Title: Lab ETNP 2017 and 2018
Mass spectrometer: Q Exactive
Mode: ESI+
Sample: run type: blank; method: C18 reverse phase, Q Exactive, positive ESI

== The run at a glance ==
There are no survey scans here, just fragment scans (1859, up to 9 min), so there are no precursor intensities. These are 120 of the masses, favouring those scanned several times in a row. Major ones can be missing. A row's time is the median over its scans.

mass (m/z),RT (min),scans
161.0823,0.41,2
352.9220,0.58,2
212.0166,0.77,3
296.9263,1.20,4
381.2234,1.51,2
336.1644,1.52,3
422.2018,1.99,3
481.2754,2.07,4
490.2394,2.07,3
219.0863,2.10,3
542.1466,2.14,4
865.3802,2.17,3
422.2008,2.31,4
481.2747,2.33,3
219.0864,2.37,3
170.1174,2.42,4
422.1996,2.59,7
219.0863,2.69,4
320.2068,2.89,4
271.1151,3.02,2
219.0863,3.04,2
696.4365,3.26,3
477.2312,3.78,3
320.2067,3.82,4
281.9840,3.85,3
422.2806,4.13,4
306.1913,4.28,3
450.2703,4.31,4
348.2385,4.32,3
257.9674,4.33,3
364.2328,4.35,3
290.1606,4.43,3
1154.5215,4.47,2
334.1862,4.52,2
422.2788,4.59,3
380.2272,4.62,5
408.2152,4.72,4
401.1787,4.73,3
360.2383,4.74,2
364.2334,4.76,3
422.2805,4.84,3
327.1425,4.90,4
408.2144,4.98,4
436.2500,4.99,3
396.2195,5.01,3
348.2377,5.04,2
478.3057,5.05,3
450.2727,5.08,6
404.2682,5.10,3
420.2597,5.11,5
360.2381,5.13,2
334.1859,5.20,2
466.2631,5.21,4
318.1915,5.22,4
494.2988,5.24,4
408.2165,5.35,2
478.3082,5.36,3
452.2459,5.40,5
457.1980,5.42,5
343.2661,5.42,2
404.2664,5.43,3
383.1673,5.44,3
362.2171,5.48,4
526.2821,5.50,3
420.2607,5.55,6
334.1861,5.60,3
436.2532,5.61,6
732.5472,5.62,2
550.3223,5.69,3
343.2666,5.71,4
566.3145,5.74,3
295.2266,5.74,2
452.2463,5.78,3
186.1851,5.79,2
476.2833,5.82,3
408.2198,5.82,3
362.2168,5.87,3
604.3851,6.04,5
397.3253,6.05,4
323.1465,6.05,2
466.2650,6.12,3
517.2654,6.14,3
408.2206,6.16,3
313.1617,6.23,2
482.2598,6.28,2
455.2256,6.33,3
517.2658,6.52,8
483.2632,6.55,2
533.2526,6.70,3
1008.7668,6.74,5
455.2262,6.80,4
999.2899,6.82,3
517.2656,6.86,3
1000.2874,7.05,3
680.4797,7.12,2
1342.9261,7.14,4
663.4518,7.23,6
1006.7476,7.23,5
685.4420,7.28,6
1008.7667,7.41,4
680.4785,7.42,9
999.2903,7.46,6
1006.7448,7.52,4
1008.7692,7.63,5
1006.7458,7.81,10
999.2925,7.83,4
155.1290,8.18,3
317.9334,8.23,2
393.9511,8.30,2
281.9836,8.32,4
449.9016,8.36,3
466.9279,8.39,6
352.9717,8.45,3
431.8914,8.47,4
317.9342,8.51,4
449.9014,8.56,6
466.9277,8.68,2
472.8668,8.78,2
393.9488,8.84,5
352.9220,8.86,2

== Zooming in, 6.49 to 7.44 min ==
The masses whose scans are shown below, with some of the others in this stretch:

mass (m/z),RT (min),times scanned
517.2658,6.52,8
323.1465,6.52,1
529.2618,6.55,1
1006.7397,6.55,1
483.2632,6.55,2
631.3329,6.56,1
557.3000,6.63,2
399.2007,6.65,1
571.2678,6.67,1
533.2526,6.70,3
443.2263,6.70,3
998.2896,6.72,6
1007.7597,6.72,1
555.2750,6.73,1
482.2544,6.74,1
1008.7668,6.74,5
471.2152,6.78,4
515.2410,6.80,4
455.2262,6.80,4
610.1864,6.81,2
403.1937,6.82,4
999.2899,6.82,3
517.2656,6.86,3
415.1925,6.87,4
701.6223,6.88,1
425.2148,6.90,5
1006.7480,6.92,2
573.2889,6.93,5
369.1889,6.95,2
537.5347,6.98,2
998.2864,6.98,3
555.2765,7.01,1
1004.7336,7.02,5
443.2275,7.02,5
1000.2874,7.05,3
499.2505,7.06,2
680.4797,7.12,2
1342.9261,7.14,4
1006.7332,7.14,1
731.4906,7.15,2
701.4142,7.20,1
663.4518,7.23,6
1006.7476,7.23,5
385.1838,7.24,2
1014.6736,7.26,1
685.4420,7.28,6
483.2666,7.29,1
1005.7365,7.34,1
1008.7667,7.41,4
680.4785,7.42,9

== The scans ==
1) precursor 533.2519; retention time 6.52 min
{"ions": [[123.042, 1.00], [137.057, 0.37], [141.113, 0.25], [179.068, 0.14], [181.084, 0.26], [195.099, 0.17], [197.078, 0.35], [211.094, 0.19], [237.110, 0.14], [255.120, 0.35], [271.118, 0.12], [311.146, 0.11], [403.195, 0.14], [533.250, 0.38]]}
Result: Small ions: 141.113 C6H13N4+. No confident formula. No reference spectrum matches.

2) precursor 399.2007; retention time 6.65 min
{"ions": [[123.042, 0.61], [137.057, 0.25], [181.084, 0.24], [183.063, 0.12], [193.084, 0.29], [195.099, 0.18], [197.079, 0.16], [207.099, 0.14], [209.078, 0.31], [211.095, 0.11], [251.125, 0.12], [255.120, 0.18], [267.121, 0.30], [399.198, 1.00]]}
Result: Likely formula C18H32O8 ([M+Na]+, ion C18H32NaO8+).
Peak formulas, by exact mass:
399.198: C18H32NaO8+ (precursor)
267.121: C12H20NaO5+
255.120: C11H20NaO5+
251.125: C12H20NaO4+
211.095: C9H16NaO4+
209.078: C9H14NaO4+
207.099: C10H16NaO3+
197.079: C8H14NaO4+
195.099: C9H16NaO3+
193.084: C9H14NaO3+
183.063: C7H12NaO4+
181.084: C8H14NaO3+
137.057: C6H10NaO2+
123.042: C5H8NaO2+

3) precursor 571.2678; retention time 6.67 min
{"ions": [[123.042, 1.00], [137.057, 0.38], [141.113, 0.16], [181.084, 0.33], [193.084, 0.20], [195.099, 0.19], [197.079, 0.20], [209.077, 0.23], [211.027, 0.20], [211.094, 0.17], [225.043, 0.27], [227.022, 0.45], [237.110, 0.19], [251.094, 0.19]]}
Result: Small ions: 141.113 C6H13N4+. No confident formula. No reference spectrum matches.

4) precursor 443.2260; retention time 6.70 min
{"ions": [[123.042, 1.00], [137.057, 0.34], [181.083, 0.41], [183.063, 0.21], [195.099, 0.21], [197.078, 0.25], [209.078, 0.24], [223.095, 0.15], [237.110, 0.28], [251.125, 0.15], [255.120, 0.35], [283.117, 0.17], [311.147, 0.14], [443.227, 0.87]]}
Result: Likely formula C20H36O9 ([M+Na]+, ion C20H36NaO9+).
Peak formulas, by exact mass:
443.227: C20H36NaO9+ (precursor)
311.147: C14H24NaO6+
255.120: C11H20NaO5+
251.125: C12H20NaO4+
237.110: C11H18NaO4+
223.095: C10H16NaO4+
209.078: C9H14NaO4+
197.078: C8H14NaO4+
195.099: C9H16NaO3+
183.063: C7H12NaO4+
181.083: C8H14NaO3+
137.057: C6H10NaO2+
123.042: C5H8NaO2+

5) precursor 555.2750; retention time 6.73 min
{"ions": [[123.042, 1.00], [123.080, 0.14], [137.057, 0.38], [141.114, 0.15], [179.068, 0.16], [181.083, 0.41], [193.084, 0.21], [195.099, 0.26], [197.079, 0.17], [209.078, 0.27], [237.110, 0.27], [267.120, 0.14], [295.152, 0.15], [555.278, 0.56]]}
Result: Small ions: 141.114 C6H13N4+. No confident formula. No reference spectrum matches.

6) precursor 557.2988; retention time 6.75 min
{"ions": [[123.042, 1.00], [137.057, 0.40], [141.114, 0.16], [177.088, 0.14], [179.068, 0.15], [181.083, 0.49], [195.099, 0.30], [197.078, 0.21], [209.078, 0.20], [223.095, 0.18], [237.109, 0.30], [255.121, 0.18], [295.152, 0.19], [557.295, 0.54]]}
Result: Small ions: 141.114 C6H13N4+. Ranked ion formulas (unconfirmed): C32H42N2NaO5+, score 0.09. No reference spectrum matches.

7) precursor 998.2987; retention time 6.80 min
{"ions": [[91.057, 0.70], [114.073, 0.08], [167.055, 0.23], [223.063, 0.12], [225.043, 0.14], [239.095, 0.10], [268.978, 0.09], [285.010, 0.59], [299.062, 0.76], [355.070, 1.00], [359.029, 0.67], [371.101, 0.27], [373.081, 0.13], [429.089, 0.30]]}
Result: Likely siloxane background ion.

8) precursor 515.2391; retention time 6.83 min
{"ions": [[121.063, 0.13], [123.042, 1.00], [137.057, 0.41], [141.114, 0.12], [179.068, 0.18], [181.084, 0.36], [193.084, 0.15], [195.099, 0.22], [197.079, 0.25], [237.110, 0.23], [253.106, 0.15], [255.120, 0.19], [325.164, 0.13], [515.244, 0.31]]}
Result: Small ions: 141.114 C6H13N4+. No confident formula. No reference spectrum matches.

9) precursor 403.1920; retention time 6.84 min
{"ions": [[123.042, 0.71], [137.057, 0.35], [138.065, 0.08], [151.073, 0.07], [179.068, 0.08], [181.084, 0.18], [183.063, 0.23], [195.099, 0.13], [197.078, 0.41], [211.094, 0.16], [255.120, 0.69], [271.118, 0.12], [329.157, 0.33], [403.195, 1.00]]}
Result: Tentative composition C17H32NaO9+.
Peak formulas, by exact mass:
403.195: C17H32NaO9+ (precursor)
329.157: C14H26NaO7+ (C3H6O2 lost)
255.120: C11H20NaO5+
211.094: C9H16NaO4+
197.078: C8H14NaO4+
195.099: C9H16NaO3+
183.063: C7H12NaO4+
181.084: C8H14NaO3+
179.068: C8H12NaO3+
151.073: C7H12NaO2+
137.057: C6H10NaO2+
123.042: C5H8NaO2+

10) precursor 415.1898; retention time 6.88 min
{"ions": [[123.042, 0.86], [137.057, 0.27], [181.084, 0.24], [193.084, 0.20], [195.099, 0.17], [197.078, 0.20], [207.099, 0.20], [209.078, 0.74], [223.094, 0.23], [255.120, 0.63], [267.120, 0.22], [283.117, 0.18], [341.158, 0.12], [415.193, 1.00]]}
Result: No confident formula. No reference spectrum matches.

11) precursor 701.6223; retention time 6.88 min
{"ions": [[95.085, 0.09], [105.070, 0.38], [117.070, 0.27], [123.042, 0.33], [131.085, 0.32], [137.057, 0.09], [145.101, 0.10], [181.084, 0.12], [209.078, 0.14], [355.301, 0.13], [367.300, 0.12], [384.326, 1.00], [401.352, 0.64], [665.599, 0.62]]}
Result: Tentative composition C44H81N2O4+.
Peak formulas, by exact mass:
665.599: C44H77N2O2+ (2 H2O lost)
401.352: C26H45N2O+
384.326: C26H42NO+
367.300: C26H39O+
355.301: C25H39O+
145.101: C11H13+
131.085: C10H11+
117.070: C9H9+
105.070: C8H9+
95.085: C7H11+
Possible structures for C44H80N2O4 [M+H]+ (probability):
CCCCCCC(O)CCCCCCCCCCC(=O)NCc1cccc(CNC(=O)CCCCCCCCCCC(O)CCCCCC)c1 0.53
other 0.47

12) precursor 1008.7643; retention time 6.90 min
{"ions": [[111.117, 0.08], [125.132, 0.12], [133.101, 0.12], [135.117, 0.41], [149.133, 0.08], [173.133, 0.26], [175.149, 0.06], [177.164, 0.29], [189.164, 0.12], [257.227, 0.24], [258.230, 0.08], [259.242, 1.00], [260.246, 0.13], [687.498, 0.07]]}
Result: Small ions: 173.133 C13H17+, 149.133 C11H17+, 135.117 C10H15+, 133.101 C10H13+, 125.132 C9H17+, 111.117 C8H15+. No confident formula. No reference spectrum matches.

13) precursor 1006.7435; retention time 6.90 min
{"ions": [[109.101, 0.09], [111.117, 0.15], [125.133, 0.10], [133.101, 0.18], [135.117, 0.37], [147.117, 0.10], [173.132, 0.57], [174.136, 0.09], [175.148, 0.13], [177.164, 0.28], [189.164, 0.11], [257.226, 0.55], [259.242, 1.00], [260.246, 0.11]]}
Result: Small ions: 173.132 C13H17+, 147.117 C11H15+, 135.117 C10H15+, 133.101 C10H13+, 125.133 C9H17+, 111.117 C8H15+, 109.101 C8H13+. No confident formula. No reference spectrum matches.

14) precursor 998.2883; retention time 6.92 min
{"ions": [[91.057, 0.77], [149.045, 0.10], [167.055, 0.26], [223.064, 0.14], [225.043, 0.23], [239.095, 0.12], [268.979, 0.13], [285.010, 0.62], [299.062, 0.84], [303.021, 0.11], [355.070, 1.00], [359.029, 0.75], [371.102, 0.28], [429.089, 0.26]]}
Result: Likely siloxane background ion.

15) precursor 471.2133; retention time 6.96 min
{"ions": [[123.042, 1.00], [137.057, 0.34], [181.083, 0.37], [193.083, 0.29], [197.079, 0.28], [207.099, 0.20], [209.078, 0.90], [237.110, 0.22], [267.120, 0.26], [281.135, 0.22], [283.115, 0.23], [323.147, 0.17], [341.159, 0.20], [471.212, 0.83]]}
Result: No confident formula. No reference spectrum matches.

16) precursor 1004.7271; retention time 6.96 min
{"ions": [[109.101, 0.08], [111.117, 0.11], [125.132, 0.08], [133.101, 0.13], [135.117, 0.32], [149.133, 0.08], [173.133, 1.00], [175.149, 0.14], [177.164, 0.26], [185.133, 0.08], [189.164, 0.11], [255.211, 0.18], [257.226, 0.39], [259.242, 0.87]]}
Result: Small ions: 173.133 C13H17+, 149.133 C11H17+, 135.117 C10H15+, 133.101 C10H13+, 125.132 C9H17+, 111.117 C8H15+, 109.101 C8H13+. No confident formula. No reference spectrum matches.

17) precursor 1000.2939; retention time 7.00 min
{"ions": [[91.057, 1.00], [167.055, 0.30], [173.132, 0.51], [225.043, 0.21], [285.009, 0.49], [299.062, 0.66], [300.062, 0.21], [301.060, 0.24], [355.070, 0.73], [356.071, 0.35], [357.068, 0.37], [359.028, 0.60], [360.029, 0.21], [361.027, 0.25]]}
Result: Likely siloxane background ion.

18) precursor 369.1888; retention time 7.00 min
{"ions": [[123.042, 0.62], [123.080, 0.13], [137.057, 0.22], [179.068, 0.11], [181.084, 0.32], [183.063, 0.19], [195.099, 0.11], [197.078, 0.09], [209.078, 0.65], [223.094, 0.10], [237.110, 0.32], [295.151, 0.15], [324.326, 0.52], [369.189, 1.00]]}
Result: Likely formula C17H30O7 ([M+Na]+, ion C17H30NaO7+).
Peak formulas, by exact mass:
369.189: C17H30NaO7+ (precursor)
295.151: C14H24NaO5+ (C3H6O2 lost)
237.110: C11H18NaO4+
223.094: C10H16NaO4+
209.078: C9H14NaO4+
197.078: C8H14NaO4+
195.099: C9H16NaO3+
183.063: C7H12NaO4+
181.084: C8H14NaO3+
179.068: C8H12NaO3+
137.057: C6H10NaO2+
123.042: C5H8NaO2+

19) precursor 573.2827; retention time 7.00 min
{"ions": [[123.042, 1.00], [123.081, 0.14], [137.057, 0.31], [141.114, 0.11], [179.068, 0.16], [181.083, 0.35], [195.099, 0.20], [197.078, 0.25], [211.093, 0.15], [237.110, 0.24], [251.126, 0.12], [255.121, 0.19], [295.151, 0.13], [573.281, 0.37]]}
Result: Small ions: 141.114 C6H13N4+. Ranked ion formulas (unconfirmed): C33H42NaO7+, score 0.21. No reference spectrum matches.

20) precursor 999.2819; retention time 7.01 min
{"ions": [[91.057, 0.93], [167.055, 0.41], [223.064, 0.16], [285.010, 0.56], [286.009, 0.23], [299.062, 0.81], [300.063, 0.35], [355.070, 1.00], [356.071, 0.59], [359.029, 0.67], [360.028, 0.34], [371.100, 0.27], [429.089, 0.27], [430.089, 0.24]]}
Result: Likely siloxane background ion.

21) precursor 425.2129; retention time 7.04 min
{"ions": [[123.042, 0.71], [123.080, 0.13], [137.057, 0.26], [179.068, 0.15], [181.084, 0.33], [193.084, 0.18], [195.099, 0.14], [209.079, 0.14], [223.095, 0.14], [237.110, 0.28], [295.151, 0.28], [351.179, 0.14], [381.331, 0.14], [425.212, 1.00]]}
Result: Likely formula C20H34O8 ([M+Na]+, ion C20H34NaO8+).
Peak formulas, by exact mass:
425.212: C20H34NaO8+ (precursor)
295.151: C14H24NaO5+
237.110: C11H18NaO4+
223.095: C10H16NaO4+
209.079: C9H14NaO4+
195.099: C9H16NaO3+
193.084: C9H14NaO3+
181.084: C8H14NaO3+
179.068: C8H12NaO3+
137.057: C6H10NaO2+
123.042: C5H8NaO2+

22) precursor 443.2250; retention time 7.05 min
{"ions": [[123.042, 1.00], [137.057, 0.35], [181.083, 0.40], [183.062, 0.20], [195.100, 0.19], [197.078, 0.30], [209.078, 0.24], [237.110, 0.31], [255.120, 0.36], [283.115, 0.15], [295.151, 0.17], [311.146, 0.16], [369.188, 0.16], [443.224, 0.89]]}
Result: Likely formula C20H36O9 ([M+Na]+, ion C20H36NaO9+).
Peak formulas, by exact mass:
443.224: C20H36NaO9+ (precursor)
369.188: C17H30NaO7+ (C3H6O2 lost)
311.146: C14H24NaO6+
295.151: C14H24NaO5+
283.115: C12H20NaO6+
255.120: C11H20NaO5+
237.110: C11H18NaO4+
209.078: C9H14NaO4+
197.078: C8H14NaO4+
195.100: C9H16NaO3+
183.062: C7H12NaO4+
181.083: C8H14NaO3+
137.057: C6H10NaO2+
123.042: C5H8NaO2+

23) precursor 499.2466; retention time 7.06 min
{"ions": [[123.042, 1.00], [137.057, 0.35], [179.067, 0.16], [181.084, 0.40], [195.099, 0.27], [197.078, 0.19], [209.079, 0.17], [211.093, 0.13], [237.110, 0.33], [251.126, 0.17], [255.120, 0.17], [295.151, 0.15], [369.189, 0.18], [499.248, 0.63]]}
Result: No confident formula. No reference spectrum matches.

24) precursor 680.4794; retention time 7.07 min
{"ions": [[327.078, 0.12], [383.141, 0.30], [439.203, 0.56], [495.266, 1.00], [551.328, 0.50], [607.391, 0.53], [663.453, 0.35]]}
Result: Likely Tris(2,4-di-tert-butylphenyl)phosphate, CC(C)(C)c1ccc(OP(=O)(Oc2ccc(C(C)(C)C)cc2C(C)(C)C)Oc2ccc(C(C)(C)C)cc2C(C)(C)C)c(C(C)(C)C)c1 (C42H63O4P, [M+NH4]+). Likely class: Organic phosphoric acids and derivatives.
Peak formulas, by exact mass:
663.453: C42H64O4P+ (NH3 lost)
607.391: C38H56O4P+ (C4H11N lost)
551.328: C34H48O4P+
495.266: C30H40O4P+
439.203: C26H32O4P+
383.141: C22H24O4P+
327.078: C18H16O4P+
Possible structures for C42H63O4P [M+NH4]+ (probability):
Tris(2,4-di-tert-butylphenyl)phosphate, CC(C)(C)c1ccc(OP(=O)(Oc2ccc(C(C)(C)C)cc2C(C)(C)C)Oc2ccc(C(C)(C)C)cc2C(C)(C)C)c(C(C)(C)C)c1 0.84
other 0.16

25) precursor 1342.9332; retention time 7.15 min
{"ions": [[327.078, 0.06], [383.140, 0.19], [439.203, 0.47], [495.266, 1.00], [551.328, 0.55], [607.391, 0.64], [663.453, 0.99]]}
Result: Appears at about the same time as scan 24, and together they fit one molecule, C42H63O4P, as [M+NH4]+ there and [2M+NH4]+ here. That would make the ion C84H130NO8P2+.

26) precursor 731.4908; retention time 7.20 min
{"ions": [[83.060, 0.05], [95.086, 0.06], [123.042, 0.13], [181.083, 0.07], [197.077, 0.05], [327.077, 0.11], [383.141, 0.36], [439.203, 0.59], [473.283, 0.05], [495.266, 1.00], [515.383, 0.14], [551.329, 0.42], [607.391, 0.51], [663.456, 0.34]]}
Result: Small ions: 95.086 C7H11+, 83.060 C4H7N2+. Ranked ion formulas (unconfirmed): C35H67N6O10+, score 0.09. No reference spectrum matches.

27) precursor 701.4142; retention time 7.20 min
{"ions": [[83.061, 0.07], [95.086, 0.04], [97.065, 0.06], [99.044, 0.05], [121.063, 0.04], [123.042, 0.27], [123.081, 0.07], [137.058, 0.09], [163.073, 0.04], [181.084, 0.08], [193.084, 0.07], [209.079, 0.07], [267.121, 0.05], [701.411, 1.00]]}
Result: Small ions: 99.044 C5H7O2+, 97.065 C6H9O+, 95.086 C7H11+, 83.061 C4H7N2+. Ranked ion formulas (unconfirmed): C40H58N2NaO7+, score 0.09. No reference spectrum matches.

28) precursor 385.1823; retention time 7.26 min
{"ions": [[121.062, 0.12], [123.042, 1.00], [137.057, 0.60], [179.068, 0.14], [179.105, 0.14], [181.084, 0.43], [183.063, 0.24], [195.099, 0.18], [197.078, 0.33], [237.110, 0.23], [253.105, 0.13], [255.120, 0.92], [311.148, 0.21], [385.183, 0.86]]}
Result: Tentative composition C17H30NaO8+.
Peak formulas, by exact mass:
385.183: C17H30NaO8+ (precursor)
311.148: C16H23O6+
255.120: C11H20NaO5+
253.105: C11H18NaO5+
237.110: C11H18NaO4+
197.078: C8H14NaO4+
195.099: C9H16NaO3+
183.063: C7H12NaO4+
181.084: C8H14NaO3+
179.105: C9H16NaO2+
179.068: C8H12NaO3+
137.057: C6H10NaO2+
123.042: C5H8NaO2+
121.062: C6H10NaO+

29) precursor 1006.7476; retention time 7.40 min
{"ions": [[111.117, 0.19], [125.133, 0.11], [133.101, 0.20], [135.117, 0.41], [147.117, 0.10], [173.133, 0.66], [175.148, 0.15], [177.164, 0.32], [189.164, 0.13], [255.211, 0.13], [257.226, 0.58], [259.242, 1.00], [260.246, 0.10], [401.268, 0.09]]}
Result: Small ions: 173.133 C13H17+, 147.117 C11H15+, 135.117 C10H15+, 133.101 C10H13+, 125.133 C9H17+, 111.117 C8H15+. No confident formula. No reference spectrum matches.

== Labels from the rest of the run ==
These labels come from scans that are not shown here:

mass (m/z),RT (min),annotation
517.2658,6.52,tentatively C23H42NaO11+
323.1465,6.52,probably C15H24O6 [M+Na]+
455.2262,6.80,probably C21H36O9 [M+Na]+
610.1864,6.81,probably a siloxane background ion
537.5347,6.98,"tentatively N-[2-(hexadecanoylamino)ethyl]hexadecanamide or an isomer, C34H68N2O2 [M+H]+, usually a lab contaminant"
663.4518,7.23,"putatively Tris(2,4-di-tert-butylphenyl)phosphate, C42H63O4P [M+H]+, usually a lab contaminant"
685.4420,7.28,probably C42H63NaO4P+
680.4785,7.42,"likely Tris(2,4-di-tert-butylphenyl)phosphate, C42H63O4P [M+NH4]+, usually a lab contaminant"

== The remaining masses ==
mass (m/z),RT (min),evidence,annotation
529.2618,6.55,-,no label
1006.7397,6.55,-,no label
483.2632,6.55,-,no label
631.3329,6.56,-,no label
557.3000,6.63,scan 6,no label
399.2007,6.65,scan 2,probably C18H32O8 [M+Na]+
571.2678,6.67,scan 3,no label
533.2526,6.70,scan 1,no label
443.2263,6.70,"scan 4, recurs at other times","probably C20H36O9 [M+Na]+ (perhaps background, or a peak's tail)"
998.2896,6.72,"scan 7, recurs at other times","probably a siloxane background ion (perhaps background, or a peak's tail)"
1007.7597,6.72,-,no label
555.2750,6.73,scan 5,no label
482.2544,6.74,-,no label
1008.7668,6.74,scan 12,no label
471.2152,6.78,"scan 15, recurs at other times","no label (perhaps background, or a peak's tail)"
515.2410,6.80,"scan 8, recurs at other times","no label (perhaps background, or a peak's tail)"
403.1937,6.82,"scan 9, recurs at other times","tentatively C17H32NaO9+ (perhaps background, or a peak's tail)"
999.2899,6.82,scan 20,probably a siloxane background ion
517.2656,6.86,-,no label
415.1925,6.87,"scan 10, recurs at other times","no label (perhaps background, or a peak's tail)"
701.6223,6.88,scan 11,tentatively C44H81N2O4+
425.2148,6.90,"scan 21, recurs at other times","probably C20H34O8 [M+Na]+ (perhaps background, or a peak's tail)"
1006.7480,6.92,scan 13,no label
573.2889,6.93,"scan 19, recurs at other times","no label (perhaps background, or a peak's tail)"
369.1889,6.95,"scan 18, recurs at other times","probably C17H30O7 [M+Na]+ (perhaps background, or a peak's tail)"
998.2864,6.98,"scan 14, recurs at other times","probably a siloxane background ion (perhaps background, or a peak's tail)"
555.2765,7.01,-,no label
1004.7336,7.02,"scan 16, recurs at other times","no label (perhaps background, or a peak's tail)"
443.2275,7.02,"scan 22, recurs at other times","probably C20H36O9 [M+Na]+ (perhaps background, or a peak's tail)"
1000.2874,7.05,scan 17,probably a siloxane background ion
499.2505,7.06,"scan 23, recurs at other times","no label (perhaps background, or a peak's tail)"
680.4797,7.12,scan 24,"likely Tris(2,4-di-tert-butylphenyl)phosphate, C42H63O4P [M+NH4]+, usually a lab contaminant"
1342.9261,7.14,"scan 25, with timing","probably [2M+NH4]+ of the molecule that gives 680.4797 (likely Tris(2,4-di-tert-butylphenyl)phosphate), usually a lab contaminant"
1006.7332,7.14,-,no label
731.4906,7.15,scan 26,no label
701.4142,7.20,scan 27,no label
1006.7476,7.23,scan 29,no label
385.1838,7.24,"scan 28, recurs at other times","tentatively C17H30NaO8+ (perhaps background, or a peak's tail)"
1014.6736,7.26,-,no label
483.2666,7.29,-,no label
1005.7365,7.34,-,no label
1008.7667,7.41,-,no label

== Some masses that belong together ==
- At 7.12 min, 2 masses probably come from one molecule, likely Tris(2,4-di-tert-butylphenyl)phosphate (C42H63O4P), usually a lab contaminant: 680.4797 [M+NH4]+ and 1342.9261 [2M+NH4]+.